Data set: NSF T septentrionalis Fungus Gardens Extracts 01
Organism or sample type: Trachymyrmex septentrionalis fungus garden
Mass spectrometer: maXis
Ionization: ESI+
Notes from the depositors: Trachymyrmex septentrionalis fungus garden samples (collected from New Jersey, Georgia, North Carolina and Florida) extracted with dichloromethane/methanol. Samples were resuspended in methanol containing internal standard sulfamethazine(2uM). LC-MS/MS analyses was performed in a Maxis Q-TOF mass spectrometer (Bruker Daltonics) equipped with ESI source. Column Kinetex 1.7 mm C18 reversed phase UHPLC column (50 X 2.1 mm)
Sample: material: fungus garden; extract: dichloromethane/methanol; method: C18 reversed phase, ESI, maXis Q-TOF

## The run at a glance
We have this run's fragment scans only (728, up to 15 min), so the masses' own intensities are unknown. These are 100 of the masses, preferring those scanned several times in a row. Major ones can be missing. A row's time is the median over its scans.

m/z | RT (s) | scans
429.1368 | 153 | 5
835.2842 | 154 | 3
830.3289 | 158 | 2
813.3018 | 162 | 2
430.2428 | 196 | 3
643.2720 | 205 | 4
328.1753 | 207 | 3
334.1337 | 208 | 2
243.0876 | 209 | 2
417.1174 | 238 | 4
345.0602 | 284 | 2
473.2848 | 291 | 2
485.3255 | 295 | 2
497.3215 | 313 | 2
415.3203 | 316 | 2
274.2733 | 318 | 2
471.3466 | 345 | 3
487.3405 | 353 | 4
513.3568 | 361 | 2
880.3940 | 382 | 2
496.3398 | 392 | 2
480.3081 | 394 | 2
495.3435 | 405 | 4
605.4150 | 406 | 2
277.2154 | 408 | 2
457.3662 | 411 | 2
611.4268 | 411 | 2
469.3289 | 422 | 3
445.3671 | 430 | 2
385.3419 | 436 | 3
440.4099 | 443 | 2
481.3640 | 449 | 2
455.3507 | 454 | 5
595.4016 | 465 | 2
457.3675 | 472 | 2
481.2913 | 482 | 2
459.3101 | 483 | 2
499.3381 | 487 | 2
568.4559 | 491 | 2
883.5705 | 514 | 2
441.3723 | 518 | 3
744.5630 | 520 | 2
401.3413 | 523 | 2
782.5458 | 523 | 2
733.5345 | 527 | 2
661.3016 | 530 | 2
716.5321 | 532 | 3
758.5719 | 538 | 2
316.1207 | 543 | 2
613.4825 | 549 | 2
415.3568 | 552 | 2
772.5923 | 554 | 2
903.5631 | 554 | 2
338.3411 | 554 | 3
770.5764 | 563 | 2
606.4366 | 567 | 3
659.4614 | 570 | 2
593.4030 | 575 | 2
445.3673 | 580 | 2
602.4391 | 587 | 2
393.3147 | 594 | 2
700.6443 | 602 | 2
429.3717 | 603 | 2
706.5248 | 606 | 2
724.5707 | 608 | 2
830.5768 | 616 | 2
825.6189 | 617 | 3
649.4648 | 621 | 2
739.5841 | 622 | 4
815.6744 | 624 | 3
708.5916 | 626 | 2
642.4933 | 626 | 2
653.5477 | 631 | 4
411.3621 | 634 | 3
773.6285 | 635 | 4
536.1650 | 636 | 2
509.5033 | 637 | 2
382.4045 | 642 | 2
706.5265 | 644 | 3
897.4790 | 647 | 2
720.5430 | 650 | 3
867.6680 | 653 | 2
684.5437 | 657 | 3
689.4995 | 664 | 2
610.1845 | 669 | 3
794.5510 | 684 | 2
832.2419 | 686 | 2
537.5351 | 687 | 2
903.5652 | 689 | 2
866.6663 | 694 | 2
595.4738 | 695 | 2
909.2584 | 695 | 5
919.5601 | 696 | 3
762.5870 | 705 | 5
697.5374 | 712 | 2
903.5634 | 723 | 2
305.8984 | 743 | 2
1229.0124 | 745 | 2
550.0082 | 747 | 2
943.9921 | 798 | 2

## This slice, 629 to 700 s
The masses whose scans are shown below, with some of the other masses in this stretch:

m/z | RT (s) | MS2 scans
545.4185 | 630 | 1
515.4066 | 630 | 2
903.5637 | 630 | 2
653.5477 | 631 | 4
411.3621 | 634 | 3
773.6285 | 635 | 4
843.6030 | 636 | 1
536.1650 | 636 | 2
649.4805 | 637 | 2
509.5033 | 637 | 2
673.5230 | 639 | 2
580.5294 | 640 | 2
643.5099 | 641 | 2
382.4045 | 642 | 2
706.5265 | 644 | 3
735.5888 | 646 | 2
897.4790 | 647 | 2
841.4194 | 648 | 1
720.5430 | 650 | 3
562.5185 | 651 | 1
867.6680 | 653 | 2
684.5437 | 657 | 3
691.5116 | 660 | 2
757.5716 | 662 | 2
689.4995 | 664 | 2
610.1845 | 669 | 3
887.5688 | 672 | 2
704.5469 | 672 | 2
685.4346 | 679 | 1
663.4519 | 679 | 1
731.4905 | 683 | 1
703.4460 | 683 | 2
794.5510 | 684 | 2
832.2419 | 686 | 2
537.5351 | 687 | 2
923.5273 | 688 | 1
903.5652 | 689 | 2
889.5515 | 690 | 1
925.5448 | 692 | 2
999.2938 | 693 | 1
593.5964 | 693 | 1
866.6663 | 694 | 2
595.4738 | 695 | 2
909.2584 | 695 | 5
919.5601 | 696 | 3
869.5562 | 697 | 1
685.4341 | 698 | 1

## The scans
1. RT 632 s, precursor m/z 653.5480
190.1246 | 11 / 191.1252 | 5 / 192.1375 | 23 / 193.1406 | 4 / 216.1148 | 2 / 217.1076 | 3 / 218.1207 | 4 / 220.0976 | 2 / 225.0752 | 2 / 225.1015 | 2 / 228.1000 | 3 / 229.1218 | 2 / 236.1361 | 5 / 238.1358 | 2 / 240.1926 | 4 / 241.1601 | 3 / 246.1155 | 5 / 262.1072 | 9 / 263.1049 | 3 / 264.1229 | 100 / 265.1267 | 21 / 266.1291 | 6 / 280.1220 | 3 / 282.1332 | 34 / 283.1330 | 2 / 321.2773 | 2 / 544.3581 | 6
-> Ion formula probably C38H73N2O6+. Another ion of the same compound would help confirm this.
Peak formulas, by exact mass:
- 282.1332 = C14H20NO5+
- 264.1229 = C14H18NO4+
- 262.1072 = C14H16NO4+
- 192.1375 = C12H18NO+

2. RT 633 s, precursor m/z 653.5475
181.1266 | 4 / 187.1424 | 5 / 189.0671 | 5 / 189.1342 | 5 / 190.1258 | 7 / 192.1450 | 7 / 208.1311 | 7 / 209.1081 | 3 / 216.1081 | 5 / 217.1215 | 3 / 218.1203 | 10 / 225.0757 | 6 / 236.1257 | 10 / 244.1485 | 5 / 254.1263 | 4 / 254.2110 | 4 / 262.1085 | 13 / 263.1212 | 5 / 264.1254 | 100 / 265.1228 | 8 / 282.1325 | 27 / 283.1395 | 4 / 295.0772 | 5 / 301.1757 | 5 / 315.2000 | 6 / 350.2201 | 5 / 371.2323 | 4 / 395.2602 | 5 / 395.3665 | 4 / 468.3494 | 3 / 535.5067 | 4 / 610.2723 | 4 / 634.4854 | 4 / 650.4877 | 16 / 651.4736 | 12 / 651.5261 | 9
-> Ion formula probably C38H73N2O6+. Another ion of the same compound would help confirm this.

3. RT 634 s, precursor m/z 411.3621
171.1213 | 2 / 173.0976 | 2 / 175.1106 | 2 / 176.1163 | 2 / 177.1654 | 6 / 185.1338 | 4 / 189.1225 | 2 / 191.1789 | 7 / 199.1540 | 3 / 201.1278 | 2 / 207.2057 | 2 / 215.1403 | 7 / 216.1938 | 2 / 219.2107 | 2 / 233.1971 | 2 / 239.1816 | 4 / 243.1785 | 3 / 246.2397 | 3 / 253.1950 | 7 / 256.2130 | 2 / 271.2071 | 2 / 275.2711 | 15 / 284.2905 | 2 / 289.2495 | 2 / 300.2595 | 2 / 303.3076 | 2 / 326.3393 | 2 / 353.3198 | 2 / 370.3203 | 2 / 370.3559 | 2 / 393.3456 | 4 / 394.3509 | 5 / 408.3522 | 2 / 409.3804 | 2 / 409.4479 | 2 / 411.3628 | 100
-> The ion is C29H47O+. This scan alone may not settle the call.

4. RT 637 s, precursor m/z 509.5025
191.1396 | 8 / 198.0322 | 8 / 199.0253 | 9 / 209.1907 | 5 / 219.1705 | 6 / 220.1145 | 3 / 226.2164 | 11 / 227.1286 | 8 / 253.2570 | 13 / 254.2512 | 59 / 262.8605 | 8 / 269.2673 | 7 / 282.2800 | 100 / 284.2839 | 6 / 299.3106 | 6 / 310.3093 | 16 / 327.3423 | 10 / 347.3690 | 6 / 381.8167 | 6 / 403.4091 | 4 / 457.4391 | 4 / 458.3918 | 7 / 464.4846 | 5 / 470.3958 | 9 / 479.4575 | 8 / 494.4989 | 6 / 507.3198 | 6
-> Ion formula probably C32H65N2O2+. This scan alone may not settle the call.
Peak formulas, by exact mass:
- 479.4575 = C30H59N2O2+ loss of C2H6
- 310.3093 = C20H40NO+ loss of C12H25NO
- 282.2800 = C18H36NO+
- 226.2164 = C14H28NO+
- 209.1907 = C14H25O+

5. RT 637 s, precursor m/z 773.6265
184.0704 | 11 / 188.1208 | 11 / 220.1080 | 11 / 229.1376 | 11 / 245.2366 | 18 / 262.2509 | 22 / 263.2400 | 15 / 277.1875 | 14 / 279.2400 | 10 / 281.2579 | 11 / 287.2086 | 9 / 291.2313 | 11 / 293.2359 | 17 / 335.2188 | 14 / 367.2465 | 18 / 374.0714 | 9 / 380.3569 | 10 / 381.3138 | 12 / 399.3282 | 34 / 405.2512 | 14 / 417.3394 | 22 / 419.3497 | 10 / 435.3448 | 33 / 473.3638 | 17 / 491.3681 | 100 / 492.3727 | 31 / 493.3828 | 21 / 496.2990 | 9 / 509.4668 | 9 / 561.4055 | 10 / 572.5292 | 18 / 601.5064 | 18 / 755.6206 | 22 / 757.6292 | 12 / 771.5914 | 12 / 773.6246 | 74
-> Ion formula probably C48H85O7+. Another ion of the same compound would help confirm this. Much of the strong signal is not assigned to this ion.

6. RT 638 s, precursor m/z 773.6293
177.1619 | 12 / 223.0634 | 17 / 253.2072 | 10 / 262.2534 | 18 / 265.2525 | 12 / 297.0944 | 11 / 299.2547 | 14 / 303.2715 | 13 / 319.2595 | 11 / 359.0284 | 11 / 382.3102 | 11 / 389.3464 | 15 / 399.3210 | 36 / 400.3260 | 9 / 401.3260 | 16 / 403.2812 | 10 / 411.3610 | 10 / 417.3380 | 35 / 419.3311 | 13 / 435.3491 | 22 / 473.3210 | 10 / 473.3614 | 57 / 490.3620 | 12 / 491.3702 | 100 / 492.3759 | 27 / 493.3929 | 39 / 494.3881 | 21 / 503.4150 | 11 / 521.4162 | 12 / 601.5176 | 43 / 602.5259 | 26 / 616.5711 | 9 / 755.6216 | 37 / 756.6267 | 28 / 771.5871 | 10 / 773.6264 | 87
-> Ion formula probably C48H85O7+.

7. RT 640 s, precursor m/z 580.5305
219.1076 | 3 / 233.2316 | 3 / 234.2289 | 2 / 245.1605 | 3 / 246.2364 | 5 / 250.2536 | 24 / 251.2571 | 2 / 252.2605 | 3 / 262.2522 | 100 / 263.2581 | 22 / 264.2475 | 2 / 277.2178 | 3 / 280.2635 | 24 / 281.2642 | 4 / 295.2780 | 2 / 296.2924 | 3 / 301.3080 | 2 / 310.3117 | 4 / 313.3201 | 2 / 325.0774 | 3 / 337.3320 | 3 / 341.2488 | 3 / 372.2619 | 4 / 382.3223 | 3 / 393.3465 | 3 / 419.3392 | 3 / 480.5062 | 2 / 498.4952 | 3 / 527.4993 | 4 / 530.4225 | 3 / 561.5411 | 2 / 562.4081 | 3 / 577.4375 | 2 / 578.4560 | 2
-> Ion formula probably C36H70NO4+. This scan alone may not settle the call.
Peak formulas, by exact mass:
- 280.2635 = C18H34NO+
- 262.2522 = C18H32N+
- 250.2536 = C17H32N+

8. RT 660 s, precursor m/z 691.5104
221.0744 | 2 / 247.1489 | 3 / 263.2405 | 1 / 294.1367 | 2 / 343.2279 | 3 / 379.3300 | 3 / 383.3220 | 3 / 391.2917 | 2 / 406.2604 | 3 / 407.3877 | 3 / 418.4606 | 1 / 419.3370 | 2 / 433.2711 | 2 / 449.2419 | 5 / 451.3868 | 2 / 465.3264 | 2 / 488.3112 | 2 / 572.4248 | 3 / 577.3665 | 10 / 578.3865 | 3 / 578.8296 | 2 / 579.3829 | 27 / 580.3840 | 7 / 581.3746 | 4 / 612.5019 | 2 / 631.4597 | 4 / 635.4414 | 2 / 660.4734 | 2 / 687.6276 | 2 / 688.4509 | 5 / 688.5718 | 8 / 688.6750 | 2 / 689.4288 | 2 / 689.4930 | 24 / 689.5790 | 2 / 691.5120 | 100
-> Ion formula probably C39H72NaO8+. Another ion of the same compound would help confirm this.

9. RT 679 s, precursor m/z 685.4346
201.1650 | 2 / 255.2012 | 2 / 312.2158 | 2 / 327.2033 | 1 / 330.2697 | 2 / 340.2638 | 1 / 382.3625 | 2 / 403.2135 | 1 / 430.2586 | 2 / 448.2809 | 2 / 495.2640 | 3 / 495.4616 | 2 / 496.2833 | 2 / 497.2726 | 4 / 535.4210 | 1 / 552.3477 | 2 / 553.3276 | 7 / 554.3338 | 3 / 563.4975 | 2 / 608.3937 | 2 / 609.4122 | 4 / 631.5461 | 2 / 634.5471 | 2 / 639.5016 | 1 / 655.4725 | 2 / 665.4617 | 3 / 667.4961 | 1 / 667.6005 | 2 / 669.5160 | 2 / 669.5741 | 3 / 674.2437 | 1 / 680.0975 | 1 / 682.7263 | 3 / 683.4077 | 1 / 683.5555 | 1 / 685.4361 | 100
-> Ion formula probably C42H63NaO4P+. This scan alone may not settle the call.

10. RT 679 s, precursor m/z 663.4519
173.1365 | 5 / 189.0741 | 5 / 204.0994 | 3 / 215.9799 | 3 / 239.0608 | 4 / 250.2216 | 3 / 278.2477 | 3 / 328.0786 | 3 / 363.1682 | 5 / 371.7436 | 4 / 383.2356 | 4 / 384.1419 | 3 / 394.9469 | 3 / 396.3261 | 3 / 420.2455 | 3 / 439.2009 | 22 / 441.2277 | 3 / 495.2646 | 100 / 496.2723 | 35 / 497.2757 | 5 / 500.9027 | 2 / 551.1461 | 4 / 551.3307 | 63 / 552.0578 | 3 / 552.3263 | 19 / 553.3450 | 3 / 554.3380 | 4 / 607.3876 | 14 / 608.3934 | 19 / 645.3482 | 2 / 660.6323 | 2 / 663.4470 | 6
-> [M+H]+ of C42H63O4P, probably Tris(2,4-di-tert-butylphenyl)phosphate, CC(C)(C)c1ccc(OP(=O)(Oc2ccc(C(C)(C)C)cc2C(C)(C)C)Oc2ccc(C(C)(C)C)cc2C(C)(C)C)c(C(C)(C)C)c1.
Peak formulas, by exact mass:
- 663.4470 = C42H64O4P+ (precursor)
- 607.3876 = C38H56O4P+ loss of C4H8
- 496.2723 = C30H41O4P+•
- 495.2646 = C30H40O4P+ loss of C12H24
- 439.2009 = C26H32O4P+
Structure candidates for C42H63O4P [M+H]+, most likely first:
- Tris(2,4-di-tert-butylphenyl)phosphate, CC(C)(C)c1ccc(OP(=O)(Oc2ccc(C(C)(C)C)cc2C(C)(C)C)Oc2ccc(C(C)(C)C)cc2C(C)(C)C)c(C(C)(C)C)c1 (0.81)
- not listed (0.19)

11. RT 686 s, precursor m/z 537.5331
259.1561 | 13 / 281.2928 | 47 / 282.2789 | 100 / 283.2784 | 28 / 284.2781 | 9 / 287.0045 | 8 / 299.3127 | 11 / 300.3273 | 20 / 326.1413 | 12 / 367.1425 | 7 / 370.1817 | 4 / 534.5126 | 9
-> [M+H]+ of C34H68N2O2; probably N-[2-(hexadecanoylamino)ethyl]hexadecanamide, CCCCCCCCCCCCCCCC(=O)NCCNC(=O)CCCCCCCCCCCCCCC or a near isomer.
Peak formulas, by exact mass:
- 300.3273 = C19H42NO+
- 282.2789 = C18H36NO+

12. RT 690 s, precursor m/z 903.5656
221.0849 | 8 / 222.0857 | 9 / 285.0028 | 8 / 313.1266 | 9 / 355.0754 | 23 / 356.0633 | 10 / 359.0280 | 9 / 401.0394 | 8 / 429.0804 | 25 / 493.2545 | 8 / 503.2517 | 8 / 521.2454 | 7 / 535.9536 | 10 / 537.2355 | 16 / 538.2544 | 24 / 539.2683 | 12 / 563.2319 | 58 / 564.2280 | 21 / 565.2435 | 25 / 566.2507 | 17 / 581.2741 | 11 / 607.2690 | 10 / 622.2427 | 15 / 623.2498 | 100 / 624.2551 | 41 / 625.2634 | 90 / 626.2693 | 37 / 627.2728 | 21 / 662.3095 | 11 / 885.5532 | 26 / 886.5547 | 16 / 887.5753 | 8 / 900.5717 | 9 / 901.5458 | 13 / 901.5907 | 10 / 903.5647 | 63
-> Likely formula C55H74N4O7 ([M+H]+, ion C55H75N4O7+). This scan alone may not settle the call.
Peak formulas, by exact mass:
- 903.5647 = C55H75N4O7+ (precursor)
- 885.5532 = C55H73N4O6+ loss of H2O
- 662.3095 = C41H44NO7+
- 625.2634 = C35H37N4O7+
- 623.2498 = C35H35N4O7+
- 622.2427 = C35H34N4O7+•
- 607.2690 = C38H39O7+
- 581.2741 = C34H37N4O5+
- 566.2507 = C35H36NO6+
- 565.2435 = C33H33N4O5+
- 563.2319 = C35H33NO6+•
- 539.2683 = C37H35N2O2+
- 538.2544 = C29H36N3O7+
- 521.2454 = C33H33N2O4+
- 493.2545 = C37H33O+
Structure candidates for C55H74N4O7 [M+H]+, most likely first:
- CCC1=C(C)C2=NC1=CC1=C(C)C3=C(O)C(O)(C(=O)OC)C(=C4NC(=CC5=NC(=C2)C(C(C)=O)=C5C)C(C)C4CCC(=O)OCC=C(C)CCCC(C)CCCC(C)CCCC(C)C)C3=N1 (0.05)
- C=Cc1c(C)c2cc3nc(c4c5nc(cc6[nH]c(cc1[nH]2)c(C)c6CC)C(C)=C5C(=O)OC4(O)C(=O)OC)C(CCC(=O)OCC=C(C)CCCC(C)CCCC(C)CCCC(C)C)C3C (0.05)
- not listed (0.90)

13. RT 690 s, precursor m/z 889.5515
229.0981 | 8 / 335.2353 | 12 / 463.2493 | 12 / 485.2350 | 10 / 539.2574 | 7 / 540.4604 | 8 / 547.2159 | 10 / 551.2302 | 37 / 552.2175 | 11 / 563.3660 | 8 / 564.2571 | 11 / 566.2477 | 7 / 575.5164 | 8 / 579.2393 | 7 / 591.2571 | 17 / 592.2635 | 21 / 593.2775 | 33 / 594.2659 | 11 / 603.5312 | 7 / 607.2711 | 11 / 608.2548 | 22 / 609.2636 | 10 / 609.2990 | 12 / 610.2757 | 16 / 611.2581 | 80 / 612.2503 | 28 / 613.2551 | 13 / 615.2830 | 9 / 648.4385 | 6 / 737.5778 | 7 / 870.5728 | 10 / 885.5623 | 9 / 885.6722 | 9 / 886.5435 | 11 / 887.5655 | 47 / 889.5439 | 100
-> Ion formula probably C54H73N4O7+. This scan alone may not settle the call.

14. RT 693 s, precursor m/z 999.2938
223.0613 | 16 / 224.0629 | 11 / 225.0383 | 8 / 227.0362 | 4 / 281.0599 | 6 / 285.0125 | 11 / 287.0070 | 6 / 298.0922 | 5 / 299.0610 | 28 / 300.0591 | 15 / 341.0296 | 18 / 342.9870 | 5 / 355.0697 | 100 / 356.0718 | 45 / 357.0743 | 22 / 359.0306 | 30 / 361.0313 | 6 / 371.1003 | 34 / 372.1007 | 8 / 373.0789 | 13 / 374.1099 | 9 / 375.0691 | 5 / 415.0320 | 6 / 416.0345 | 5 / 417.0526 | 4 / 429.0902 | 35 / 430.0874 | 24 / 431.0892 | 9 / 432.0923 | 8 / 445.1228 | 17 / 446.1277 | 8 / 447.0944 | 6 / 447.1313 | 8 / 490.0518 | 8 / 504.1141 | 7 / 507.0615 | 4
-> Reads as siloxane background ion.

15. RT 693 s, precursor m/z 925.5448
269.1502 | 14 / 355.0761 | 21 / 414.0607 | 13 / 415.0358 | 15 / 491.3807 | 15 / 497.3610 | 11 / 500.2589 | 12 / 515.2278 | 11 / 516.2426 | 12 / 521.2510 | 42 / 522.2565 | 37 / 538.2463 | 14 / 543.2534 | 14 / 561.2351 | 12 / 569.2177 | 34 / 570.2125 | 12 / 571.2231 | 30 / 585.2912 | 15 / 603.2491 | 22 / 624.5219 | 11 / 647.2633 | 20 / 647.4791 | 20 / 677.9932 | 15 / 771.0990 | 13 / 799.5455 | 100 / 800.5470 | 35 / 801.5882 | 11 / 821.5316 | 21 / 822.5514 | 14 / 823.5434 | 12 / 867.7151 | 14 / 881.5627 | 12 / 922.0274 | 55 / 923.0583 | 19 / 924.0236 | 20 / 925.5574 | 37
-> Appears at about the same time as scan 12, and together they fit one molecule, C55H74N4O7, as [M+H]+ there and [M+Na]+ here. The ion is then C55H74N4NaO7+.
Peak formulas, by exact mass:
- 822.5514 = C53H73N3NaO3+ loss of C2HNO4
- 647.2633 = C38H37N3O7+•
- 603.2491 = C37H35N2O6+
- 585.2912 = C33H42N2NaO6+
- 571.2231 = C36H31N2O5+
- 569.2177 = C33H30N4NaO4+
- 543.2534 = C37H35O4+
- 522.2565 = C27H37N3NaO6+
- 500.2589 = C35H34NO2+
- 414.0607 = C23H12NO7+

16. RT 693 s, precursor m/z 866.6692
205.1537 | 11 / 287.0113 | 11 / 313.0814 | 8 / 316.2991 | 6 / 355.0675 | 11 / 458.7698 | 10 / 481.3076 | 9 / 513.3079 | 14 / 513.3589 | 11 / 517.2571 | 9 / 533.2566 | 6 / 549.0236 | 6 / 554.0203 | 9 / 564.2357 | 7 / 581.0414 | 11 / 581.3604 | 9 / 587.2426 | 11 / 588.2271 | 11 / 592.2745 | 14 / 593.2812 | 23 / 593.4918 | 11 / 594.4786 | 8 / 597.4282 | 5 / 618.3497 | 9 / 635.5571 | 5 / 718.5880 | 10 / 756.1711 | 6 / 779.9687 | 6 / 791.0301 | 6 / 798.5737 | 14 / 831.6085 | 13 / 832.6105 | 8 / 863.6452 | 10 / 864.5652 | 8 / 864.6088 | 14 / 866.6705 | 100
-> Ion formula probably C48H93NNaO10+. Another ion of the same compound would help confirm this.

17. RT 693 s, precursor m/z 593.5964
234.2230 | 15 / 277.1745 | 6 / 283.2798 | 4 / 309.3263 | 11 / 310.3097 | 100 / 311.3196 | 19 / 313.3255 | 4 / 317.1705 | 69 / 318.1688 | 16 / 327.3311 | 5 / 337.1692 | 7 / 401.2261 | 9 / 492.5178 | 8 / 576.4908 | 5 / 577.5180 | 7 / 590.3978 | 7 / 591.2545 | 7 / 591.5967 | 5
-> Likely formula C38H76N2O2 ([M+H]+, ion C38H77N2O2+).

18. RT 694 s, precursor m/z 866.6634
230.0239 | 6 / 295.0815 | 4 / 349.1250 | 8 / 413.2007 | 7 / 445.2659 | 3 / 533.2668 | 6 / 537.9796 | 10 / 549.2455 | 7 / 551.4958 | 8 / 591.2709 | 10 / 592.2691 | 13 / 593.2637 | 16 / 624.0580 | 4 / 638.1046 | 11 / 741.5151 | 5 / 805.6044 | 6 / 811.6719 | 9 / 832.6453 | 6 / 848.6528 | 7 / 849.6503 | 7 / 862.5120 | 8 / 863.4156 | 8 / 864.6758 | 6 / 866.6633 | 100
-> Ion formula probably C48H93NNaO10+. Another ion of the same compound would help confirm this.

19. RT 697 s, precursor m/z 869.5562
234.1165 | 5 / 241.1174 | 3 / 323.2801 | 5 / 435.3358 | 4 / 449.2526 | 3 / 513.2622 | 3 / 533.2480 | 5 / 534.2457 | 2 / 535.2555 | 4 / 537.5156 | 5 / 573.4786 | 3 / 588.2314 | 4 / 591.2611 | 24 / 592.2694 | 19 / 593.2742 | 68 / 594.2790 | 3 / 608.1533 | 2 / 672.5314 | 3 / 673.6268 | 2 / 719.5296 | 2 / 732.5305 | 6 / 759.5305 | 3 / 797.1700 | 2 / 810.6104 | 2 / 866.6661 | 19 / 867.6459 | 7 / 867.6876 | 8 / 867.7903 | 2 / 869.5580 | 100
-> Ion formula probably C55H73N4O5+. Likely class: Tetrapyrroles and derivatives.
Peak formulas, by exact mass:
- 869.5580 = C55H73N4O5+ (precursor)
- 759.5305 = C52H71O4+ loss of C3H2N4O
- 593.2742 = C35H37N4O5+
- 592.2694 = C35H36N4O5+•
- 591.2611 = C35H35N4O5+
- 573.4786 = C39H61N2O+
- 449.2526 = C26H33N4O3+
- 435.3358 = C29H43N2O+
- 323.2801 = C18H35N4O+
- 241.1174 = C11H17N2O4+
Structure candidates for C55H72N4O5 [M+H]+, most likely first:
- C=CC1=C(C)c2cc3[nH]c(c4c5[nH]c(cc6nc(cc1n2)C(C)=C6CC)c(C)c5C(O)=C4C(=O)OC)C(CCC(=O)OCC=C(C)CCC=C(C)CCCC(C)CCCC(C)C)C3C (0.18)
- C=Cc1c(C)c2cc3nc(c4c5[nH]c(cc6nc(cc1[nH]2)C(C)=C6CC)c(C)c5C(O)=C4C(=O)OC)C(CCC(=O)OCC=C(C)CCC=C(C)CCCC(C)CCCC(C)C)C3C (0.08)
- C=CC1=C(C)c2cc3[nH]c(c4c5[nH]c(cc6nc(cc1n2)C(C)=C6C=C)c(C)c5C(O)=C4C(=O)OC)C(CCC(=O)OCC=C(C)CCCC(C)CCCC(C)CCCC(C)C)C3C (0.06)
- C=Cc1c2[nH]c(c1C)C=C1NC(=C3c4[nH]c(c(C)c4C(=O)C3C(=O)OC)C=c3[nH]c(c(C)c3CC)=C2)C(C=CC(=O)OCC=C(C)CCCC(C)CCCC(C)CC=CC(C)C)C1C (0.04)
- not listed (0.64)

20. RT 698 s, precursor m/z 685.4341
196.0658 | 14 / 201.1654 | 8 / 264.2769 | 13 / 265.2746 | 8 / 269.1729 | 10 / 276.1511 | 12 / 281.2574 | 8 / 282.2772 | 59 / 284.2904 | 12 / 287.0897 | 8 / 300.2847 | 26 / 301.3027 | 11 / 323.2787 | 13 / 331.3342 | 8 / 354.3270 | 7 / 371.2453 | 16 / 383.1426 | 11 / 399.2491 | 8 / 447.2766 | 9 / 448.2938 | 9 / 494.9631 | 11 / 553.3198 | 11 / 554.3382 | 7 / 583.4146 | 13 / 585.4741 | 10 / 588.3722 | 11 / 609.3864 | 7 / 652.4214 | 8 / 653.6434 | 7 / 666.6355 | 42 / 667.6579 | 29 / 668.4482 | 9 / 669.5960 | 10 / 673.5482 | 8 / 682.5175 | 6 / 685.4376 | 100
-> Ion formula probably C42H63NaO4P+. Another ion of the same compound would help confirm this.

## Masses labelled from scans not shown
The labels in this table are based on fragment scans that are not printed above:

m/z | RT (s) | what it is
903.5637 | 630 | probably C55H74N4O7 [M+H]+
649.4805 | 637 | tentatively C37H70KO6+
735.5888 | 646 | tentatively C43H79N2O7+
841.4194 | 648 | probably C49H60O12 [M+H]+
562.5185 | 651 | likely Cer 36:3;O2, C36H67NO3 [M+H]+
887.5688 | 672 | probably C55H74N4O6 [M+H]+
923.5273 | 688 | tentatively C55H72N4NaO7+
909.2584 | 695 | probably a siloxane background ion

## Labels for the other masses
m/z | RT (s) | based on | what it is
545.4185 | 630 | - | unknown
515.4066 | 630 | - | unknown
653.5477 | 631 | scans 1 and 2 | tentatively C38H73N2O6+
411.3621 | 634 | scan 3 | probably C29H47O+
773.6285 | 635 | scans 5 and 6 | tentatively C48H85O7+ (the spectrum may be mixed)
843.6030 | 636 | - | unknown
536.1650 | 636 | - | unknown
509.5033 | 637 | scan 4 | tentatively C32H65N2O2+
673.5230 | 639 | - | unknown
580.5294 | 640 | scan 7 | tentatively C36H70NO4+
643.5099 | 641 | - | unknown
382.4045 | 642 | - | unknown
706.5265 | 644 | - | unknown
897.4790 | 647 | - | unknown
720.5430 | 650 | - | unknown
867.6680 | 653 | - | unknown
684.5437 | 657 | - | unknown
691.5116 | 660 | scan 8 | tentatively C39H72NaO8+
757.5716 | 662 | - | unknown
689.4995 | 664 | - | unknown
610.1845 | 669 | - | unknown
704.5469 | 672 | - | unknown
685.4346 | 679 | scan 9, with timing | probably [M+Na]+ of the molecule that gives 663.4519 (likely Tris(2,4-di-tert-butylphenyl)phosphate), usually a lab contaminant
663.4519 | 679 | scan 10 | likely Tris(2,4-di-tert-butylphenyl)phosphate, C42H63O4P [M+H]+, usually a lab contaminant
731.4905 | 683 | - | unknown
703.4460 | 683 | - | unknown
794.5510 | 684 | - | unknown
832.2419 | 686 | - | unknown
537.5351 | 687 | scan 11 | likely N-[2-(hexadecanoylamino)ethyl]hexadecanamide or an isomer, C34H68N2O2 [M+H]+, usually a lab contaminant
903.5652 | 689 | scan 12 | probably C55H74N4O7 [M+H]+
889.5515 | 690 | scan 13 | tentatively C54H73N4O7+
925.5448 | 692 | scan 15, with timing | probably [M+Na]+ of the molecule that gives 903.5652 (C55H74N4O7)
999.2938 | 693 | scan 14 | probably a siloxane background ion
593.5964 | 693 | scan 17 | probably C38H76N2O2 [M+H]+
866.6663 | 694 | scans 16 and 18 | tentatively C48H93NNaO10+
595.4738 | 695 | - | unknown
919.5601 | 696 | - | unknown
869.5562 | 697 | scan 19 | tentatively C55H73N4O5+
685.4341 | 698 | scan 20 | tentatively C42H63NaO4P+

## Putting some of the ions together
- At 679 s, 2 masses probably come from one molecule, likely Tris(2,4-di-tert-butylphenyl)phosphate (C42H63O4P), usually a lab contaminant: 663.4519 [M+H]+ and 685.4346 [M+Na]+.
- At 689 s, 2 masses probably come from one molecule, C55H74N4O7: 903.5652 [M+H]+ and 925.5448 [M+Na]+.